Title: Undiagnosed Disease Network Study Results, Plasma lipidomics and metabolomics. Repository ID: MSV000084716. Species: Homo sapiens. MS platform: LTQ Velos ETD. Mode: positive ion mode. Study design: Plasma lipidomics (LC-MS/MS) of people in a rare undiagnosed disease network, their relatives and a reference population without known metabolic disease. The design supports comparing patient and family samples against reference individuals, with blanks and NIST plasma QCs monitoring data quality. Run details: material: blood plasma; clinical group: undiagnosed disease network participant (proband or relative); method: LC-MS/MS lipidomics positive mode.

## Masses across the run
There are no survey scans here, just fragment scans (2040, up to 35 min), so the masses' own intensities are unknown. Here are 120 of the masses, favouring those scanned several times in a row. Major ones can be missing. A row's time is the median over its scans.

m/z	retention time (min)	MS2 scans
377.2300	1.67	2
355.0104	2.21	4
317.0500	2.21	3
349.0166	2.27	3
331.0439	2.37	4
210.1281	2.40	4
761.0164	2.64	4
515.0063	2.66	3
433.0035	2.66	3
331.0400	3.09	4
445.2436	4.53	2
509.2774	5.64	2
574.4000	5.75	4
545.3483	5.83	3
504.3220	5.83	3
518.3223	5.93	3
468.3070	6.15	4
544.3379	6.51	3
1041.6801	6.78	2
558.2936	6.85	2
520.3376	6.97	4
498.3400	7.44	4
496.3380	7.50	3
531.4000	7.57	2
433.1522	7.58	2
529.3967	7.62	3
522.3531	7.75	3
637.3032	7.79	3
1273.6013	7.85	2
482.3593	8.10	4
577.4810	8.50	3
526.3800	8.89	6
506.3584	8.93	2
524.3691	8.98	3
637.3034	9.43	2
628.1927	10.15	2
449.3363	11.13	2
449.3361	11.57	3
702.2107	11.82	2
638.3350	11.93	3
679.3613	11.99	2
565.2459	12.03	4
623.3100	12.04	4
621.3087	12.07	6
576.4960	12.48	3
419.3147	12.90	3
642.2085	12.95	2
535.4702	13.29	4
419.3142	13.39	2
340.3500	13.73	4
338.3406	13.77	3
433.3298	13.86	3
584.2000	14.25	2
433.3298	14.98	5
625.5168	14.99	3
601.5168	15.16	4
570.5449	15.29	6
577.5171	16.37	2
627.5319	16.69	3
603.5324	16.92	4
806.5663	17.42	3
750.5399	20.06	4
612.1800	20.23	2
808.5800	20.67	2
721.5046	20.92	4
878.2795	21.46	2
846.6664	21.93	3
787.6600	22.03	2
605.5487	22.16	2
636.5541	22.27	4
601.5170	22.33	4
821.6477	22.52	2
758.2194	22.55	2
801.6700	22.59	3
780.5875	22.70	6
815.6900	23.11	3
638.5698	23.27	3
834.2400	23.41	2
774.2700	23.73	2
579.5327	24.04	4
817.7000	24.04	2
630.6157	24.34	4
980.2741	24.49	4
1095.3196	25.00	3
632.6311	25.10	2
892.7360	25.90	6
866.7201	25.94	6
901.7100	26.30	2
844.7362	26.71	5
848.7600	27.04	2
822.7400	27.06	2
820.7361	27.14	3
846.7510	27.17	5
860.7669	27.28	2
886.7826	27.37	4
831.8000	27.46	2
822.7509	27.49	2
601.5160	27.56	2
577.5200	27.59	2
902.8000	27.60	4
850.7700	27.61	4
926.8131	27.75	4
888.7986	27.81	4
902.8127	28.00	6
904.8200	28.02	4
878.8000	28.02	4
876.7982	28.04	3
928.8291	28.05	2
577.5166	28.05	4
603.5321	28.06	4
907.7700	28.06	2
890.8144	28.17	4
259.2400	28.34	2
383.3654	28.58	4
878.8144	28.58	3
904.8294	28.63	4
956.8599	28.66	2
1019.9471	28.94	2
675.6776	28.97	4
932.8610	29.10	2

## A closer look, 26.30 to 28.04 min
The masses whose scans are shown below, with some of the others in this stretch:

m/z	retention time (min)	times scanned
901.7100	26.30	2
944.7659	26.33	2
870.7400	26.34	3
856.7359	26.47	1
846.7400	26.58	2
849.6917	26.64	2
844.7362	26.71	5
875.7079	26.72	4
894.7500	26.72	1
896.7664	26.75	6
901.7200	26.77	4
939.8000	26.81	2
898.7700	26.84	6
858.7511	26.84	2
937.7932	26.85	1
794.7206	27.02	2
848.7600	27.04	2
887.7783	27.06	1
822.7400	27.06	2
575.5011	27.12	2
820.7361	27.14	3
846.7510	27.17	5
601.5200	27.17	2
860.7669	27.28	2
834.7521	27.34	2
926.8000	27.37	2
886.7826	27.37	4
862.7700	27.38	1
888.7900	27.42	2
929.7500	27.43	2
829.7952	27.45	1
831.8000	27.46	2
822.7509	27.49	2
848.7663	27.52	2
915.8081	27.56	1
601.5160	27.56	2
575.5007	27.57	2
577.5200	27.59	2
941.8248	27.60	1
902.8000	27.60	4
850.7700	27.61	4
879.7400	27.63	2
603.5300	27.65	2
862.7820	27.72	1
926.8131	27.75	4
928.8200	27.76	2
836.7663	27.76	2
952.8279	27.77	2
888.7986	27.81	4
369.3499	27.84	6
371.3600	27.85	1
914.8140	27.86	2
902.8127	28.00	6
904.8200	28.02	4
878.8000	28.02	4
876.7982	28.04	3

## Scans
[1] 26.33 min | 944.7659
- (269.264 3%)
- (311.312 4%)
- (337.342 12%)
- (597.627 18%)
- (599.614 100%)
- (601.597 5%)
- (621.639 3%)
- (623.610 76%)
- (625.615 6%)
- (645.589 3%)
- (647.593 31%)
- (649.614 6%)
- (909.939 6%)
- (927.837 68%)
C61H102NO6+; most likely C61H98O6 as [M+NH4]+. No structure assigned. A better scan would help confirm this.
Assigned peaks: 599.614: C42H79O+ | 623.610: C44H79O+ | 649.614: C42H81O4+

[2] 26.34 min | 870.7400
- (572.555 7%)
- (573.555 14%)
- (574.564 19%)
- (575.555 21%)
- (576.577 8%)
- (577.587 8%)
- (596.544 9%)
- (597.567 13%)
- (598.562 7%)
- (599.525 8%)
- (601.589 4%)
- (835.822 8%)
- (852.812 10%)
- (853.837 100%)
Tentative composition C55H98NO6+. What was isolated is the M+2 isotope of that ion.

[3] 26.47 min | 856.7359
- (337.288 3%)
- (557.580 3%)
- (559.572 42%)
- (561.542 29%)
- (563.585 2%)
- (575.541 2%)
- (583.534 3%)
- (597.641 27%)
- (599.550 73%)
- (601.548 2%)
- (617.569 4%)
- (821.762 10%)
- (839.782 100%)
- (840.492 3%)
Tentative composition C54H98NO6+.

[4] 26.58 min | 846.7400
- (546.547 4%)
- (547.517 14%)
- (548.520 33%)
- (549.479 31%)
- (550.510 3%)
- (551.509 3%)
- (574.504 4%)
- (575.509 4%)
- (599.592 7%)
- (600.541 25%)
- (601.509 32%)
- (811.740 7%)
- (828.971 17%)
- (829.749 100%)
Tentative composition C53H98NO6+. What was isolated is the M+2 isotope of that ion.

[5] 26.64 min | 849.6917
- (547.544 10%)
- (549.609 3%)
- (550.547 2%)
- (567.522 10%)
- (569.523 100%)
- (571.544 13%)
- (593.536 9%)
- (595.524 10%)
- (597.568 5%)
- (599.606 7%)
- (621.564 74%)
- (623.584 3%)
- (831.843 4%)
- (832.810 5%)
The ion is C53H94NaO6+. A better scan would help confirm this.

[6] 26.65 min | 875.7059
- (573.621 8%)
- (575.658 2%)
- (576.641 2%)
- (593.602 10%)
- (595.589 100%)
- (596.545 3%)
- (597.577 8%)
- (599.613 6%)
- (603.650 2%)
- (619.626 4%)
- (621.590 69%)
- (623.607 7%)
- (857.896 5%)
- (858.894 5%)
The ion is C55H96NaO6+. A better scan would help confirm this.

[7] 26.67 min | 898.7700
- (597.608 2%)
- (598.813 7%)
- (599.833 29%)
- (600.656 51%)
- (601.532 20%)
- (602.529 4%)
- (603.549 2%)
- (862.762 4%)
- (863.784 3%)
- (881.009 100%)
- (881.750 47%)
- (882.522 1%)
Tentative composition C57H102NO6+. What was isolated is the M+2 isotope of that ion.

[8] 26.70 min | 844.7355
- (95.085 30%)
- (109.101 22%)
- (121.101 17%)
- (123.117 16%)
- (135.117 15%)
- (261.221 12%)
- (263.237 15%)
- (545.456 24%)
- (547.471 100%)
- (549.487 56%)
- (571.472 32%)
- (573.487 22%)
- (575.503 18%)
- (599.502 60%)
Lipid: TG 50:4 (C53H94O6, [M+NH4]+).
Assigned peaks: 95.085: C7H11+ | 109.101: C8H13+ | 121.101: C9H13+ | 123.117: C9H15+ | 135.117: C10H15+ | 261.221: C18H29O+ | 263.237: C18H31O+ | 545.456: C35H61O4+ | 547.471: C35H63O4+ | 549.487: C35H65O4+ | 571.472: C37H63O4+ | 573.487: C37H65O4+ | 575.503: C37H67O4+ | 599.502: C39H67O4+

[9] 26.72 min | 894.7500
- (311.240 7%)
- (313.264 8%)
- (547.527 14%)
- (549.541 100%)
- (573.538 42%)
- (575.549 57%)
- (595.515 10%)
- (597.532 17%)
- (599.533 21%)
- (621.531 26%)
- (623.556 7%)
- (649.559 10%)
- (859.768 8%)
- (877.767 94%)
Tentative composition C57H100NO6+.

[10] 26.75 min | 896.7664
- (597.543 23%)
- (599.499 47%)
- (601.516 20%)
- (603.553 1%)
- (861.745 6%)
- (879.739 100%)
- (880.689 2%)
[M+NH4]+ of TG 54:6, C57H98O6 (rule-based lipid annotation). Sum composition; the individual chains are not resolved.
Assigned peaks: 597.543: C37H73O5+ | 601.516: C39H69O4+ | 879.739: C57H99O6+ loss of NH3

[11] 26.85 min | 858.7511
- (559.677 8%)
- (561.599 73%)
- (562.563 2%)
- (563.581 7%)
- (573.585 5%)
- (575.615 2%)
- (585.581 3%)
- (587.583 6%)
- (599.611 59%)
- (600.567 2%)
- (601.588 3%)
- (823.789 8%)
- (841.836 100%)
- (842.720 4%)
The ion is C54H100NO6+. A better scan would help confirm this.

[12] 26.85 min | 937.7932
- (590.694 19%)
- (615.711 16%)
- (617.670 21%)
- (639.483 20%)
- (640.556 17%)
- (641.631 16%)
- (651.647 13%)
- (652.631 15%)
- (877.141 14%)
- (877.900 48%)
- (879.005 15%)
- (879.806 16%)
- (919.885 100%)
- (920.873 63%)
Tentative composition C59H105N2O6+. This ion alone may not settle the call.

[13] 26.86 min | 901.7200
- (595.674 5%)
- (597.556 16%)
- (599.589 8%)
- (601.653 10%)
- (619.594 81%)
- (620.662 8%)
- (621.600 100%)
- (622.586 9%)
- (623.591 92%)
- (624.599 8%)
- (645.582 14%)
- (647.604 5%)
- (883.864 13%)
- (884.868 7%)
Elutes with scan 10, and the two masses fit one molecule, C57H98O6, as [M+NH4]+ there and [M+Na]+ here. So this ion is probably C57H98NaO6+.

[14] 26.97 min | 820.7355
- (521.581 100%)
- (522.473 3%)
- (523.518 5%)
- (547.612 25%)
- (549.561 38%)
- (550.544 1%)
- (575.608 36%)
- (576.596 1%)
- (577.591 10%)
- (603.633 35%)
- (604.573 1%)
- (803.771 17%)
Tentative composition C51H98NO6+.

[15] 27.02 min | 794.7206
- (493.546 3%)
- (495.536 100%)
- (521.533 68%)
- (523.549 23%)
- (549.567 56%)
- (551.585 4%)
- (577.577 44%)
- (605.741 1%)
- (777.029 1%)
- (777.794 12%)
The ion is C49H96NO6+. A better scan would help confirm this.

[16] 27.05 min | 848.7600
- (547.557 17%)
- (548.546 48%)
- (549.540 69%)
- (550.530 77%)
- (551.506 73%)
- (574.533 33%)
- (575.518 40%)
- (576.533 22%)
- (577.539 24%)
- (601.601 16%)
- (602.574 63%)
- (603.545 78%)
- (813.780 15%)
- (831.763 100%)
Tentative composition C53H100NO6+. What was isolated is the M+2 isotope of that ion.

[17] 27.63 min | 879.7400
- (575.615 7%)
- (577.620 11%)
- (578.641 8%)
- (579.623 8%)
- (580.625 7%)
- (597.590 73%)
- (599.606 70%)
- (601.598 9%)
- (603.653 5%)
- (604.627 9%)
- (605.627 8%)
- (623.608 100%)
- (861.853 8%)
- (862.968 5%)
The ion is C55H100NaO6+. A better scan would help confirm this.

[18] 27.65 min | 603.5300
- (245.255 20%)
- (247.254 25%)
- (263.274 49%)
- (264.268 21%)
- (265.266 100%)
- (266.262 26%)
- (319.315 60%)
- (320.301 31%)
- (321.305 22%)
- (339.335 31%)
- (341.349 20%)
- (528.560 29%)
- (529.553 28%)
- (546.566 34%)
Tentative composition C39H71O4+. A better scan would help confirm this. Some main peaks are unassigned, so the spectrum may be mixed.

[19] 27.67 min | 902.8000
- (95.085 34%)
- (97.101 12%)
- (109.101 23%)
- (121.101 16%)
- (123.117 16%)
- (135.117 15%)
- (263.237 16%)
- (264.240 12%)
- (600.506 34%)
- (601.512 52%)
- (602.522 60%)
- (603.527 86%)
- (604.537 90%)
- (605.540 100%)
Fragments with one fitting formula: 135.117 C10H15+, 123.117 C9H15+, 121.101 C9H13+, 109.101 C8H13+, 97.101 C7H13+, 95.085 C7H11+.

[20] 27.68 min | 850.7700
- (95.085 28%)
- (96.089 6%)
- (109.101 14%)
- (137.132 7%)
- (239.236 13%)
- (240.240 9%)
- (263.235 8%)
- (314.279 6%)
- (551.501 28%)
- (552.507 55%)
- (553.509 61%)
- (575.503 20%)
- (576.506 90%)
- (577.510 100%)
Tentative composition C53H102NO6+. What was isolated is the M+2 isotope of that ion.

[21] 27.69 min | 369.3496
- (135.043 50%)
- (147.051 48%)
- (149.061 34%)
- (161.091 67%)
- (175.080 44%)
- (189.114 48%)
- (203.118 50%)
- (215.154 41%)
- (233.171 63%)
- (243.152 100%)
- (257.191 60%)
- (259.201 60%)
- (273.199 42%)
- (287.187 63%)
The ion is C27H45+. A better scan would help confirm this. Some main peaks are unassigned, so the spectrum may be mixed.

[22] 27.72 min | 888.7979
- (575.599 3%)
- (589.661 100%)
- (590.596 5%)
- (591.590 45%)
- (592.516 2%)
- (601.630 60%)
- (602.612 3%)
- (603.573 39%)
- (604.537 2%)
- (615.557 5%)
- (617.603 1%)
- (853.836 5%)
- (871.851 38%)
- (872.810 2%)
Tentative composition C56H106NO6+.

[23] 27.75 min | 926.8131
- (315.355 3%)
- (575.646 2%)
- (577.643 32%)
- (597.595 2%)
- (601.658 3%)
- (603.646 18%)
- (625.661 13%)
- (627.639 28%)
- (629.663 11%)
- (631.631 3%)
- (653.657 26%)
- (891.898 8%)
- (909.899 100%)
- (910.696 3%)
Tentative composition C59H108NO6+. Some main peaks are unassigned, so the spectrum may be mixed.

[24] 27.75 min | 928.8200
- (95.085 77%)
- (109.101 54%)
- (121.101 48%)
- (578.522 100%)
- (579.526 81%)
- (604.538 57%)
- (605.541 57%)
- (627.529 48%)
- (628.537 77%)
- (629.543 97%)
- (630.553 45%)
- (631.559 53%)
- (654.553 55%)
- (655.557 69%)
The ion is C59H108NO6+. What was isolated is the M+2 isotope of that ion.

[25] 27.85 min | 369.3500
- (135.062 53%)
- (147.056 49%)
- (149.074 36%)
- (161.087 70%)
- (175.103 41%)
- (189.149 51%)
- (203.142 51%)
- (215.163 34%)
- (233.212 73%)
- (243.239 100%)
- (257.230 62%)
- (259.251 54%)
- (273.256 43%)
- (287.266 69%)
The ion is C27H45+. A better scan would help confirm this. Some main peaks are unassigned, so the spectrum may be mixed.

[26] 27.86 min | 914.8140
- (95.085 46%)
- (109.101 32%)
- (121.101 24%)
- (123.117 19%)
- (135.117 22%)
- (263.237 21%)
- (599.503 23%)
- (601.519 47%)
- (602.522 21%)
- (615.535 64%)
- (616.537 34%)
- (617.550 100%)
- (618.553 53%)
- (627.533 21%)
triacylglycerol; TG 55:4; C58H104O6; [M+NH4]+. Only the total of carbons and double bonds is known.
Assigned peaks: 95.085: C7H11+ | 109.101: C8H13+ | 121.101: C9H13+ | 123.117: C9H15+ | 135.117: C10H15+ | 263.237: C18H31O+ | 599.503: C39H67O4+ | 601.519: C39H69O4+ | 615.535: C40H71O4+ | 617.550: C40H73O4+ | 627.533: C41H71O4+

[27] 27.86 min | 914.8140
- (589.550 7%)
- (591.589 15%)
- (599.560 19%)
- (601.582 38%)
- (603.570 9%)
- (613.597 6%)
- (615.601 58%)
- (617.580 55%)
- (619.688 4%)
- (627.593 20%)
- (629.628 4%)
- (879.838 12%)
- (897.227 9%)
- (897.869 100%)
Tentative composition C58H108NO6+.

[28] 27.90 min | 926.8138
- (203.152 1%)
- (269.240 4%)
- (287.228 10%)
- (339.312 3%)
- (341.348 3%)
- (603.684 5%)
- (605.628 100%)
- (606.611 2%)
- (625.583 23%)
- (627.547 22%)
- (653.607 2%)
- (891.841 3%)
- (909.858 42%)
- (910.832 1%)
Tentative composition C59H108NO6+.

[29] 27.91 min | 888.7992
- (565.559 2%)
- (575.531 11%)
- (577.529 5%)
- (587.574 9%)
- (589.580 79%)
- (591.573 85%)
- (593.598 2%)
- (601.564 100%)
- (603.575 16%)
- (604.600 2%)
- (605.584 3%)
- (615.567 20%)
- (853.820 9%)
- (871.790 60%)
Tentative composition C56H106NO6+.
Assigned peaks: 587.574: C40H75O2+ | 591.573: C39H75O3+

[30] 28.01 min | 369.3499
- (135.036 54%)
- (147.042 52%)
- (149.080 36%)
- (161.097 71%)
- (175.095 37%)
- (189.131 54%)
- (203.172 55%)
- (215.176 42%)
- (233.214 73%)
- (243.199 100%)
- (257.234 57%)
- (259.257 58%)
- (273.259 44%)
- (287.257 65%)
The ion is C27H45+. A better scan would help confirm this. Some main peaks are unassigned, so the spectrum may be mixed.

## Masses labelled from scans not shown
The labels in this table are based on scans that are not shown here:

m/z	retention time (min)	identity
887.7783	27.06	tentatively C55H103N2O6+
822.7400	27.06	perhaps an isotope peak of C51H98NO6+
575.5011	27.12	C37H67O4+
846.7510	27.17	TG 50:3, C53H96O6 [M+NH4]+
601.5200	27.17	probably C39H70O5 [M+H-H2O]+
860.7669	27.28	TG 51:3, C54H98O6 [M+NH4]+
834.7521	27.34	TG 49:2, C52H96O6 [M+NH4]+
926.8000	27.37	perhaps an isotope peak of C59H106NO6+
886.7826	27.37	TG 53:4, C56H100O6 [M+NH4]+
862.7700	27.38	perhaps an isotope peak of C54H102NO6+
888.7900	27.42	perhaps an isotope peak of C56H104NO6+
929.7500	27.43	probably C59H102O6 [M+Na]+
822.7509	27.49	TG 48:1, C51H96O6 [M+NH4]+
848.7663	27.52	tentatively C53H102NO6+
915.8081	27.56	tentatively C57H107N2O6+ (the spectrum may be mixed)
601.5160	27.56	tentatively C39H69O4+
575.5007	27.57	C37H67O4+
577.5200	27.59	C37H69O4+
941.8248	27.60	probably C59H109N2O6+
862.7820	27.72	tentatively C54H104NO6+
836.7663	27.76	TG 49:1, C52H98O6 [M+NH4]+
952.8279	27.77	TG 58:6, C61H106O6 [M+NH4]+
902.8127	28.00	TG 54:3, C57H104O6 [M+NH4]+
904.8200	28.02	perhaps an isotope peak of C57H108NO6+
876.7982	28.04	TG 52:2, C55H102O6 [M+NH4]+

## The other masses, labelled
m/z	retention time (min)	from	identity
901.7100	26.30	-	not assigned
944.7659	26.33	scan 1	probably C61H98O6 [M+NH4]+
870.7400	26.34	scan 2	perhaps an isotope peak of C55H98NO6+
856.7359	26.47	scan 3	tentatively C54H98NO6+
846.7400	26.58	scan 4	perhaps an isotope peak of C53H98NO6+
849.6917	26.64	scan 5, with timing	probably [M+Na]+ of the molecule that gives 844.7362 (TG 50:4)
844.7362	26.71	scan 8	TG 50:4, C53H94O6 [M+NH4]+
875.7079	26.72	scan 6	probably C55H96NaO6+
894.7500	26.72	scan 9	tentatively C57H100NO6+
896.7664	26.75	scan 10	TG 54:6, C57H98O6 [M+NH4]+
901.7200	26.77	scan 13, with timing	probably [M+Na]+ of the molecule that gives 896.7664 (TG 54:6)
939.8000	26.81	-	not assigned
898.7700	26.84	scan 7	perhaps an isotope peak of C57H102NO6+
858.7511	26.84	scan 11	probably C54H100NO6+
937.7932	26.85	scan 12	tentatively C59H105N2O6+
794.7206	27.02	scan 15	probably C49H96NO6+
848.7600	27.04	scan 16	perhaps an isotope peak of C53H100NO6+
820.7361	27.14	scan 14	tentatively C51H98NO6+
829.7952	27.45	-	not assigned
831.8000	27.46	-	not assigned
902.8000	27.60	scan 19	not assigned
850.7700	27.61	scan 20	perhaps an isotope peak of C53H102NO6+
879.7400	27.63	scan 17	probably C55H100NaO6+
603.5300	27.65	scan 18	tentatively C39H71O4+ (the spectrum may be mixed)
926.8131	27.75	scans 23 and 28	tentatively C59H108NO6+ (the spectrum may be mixed)
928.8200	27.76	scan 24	perhaps an isotope peak of C59H108NO6+
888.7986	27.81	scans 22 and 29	tentatively C56H106NO6+
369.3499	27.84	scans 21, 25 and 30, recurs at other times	probably C27H45+ (the spectrum may be mixed) (perhaps background, or a peak's tail)
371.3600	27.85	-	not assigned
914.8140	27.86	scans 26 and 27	TG 55:4, C58H104O6 [M+NH4]+
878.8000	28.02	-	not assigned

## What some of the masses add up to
- At 26.71 min, 2 masses probably come from one molecule, TG 50:4 (C53H94O6): 844.7362 [M+NH4]+ and 849.6917 [M+Na]+.
- At 26.75 min, 2 masses probably come from one molecule, TG 54:6 (C57H98O6): 896.7664 [M+NH4]+ and 901.7200 [M+Na]+.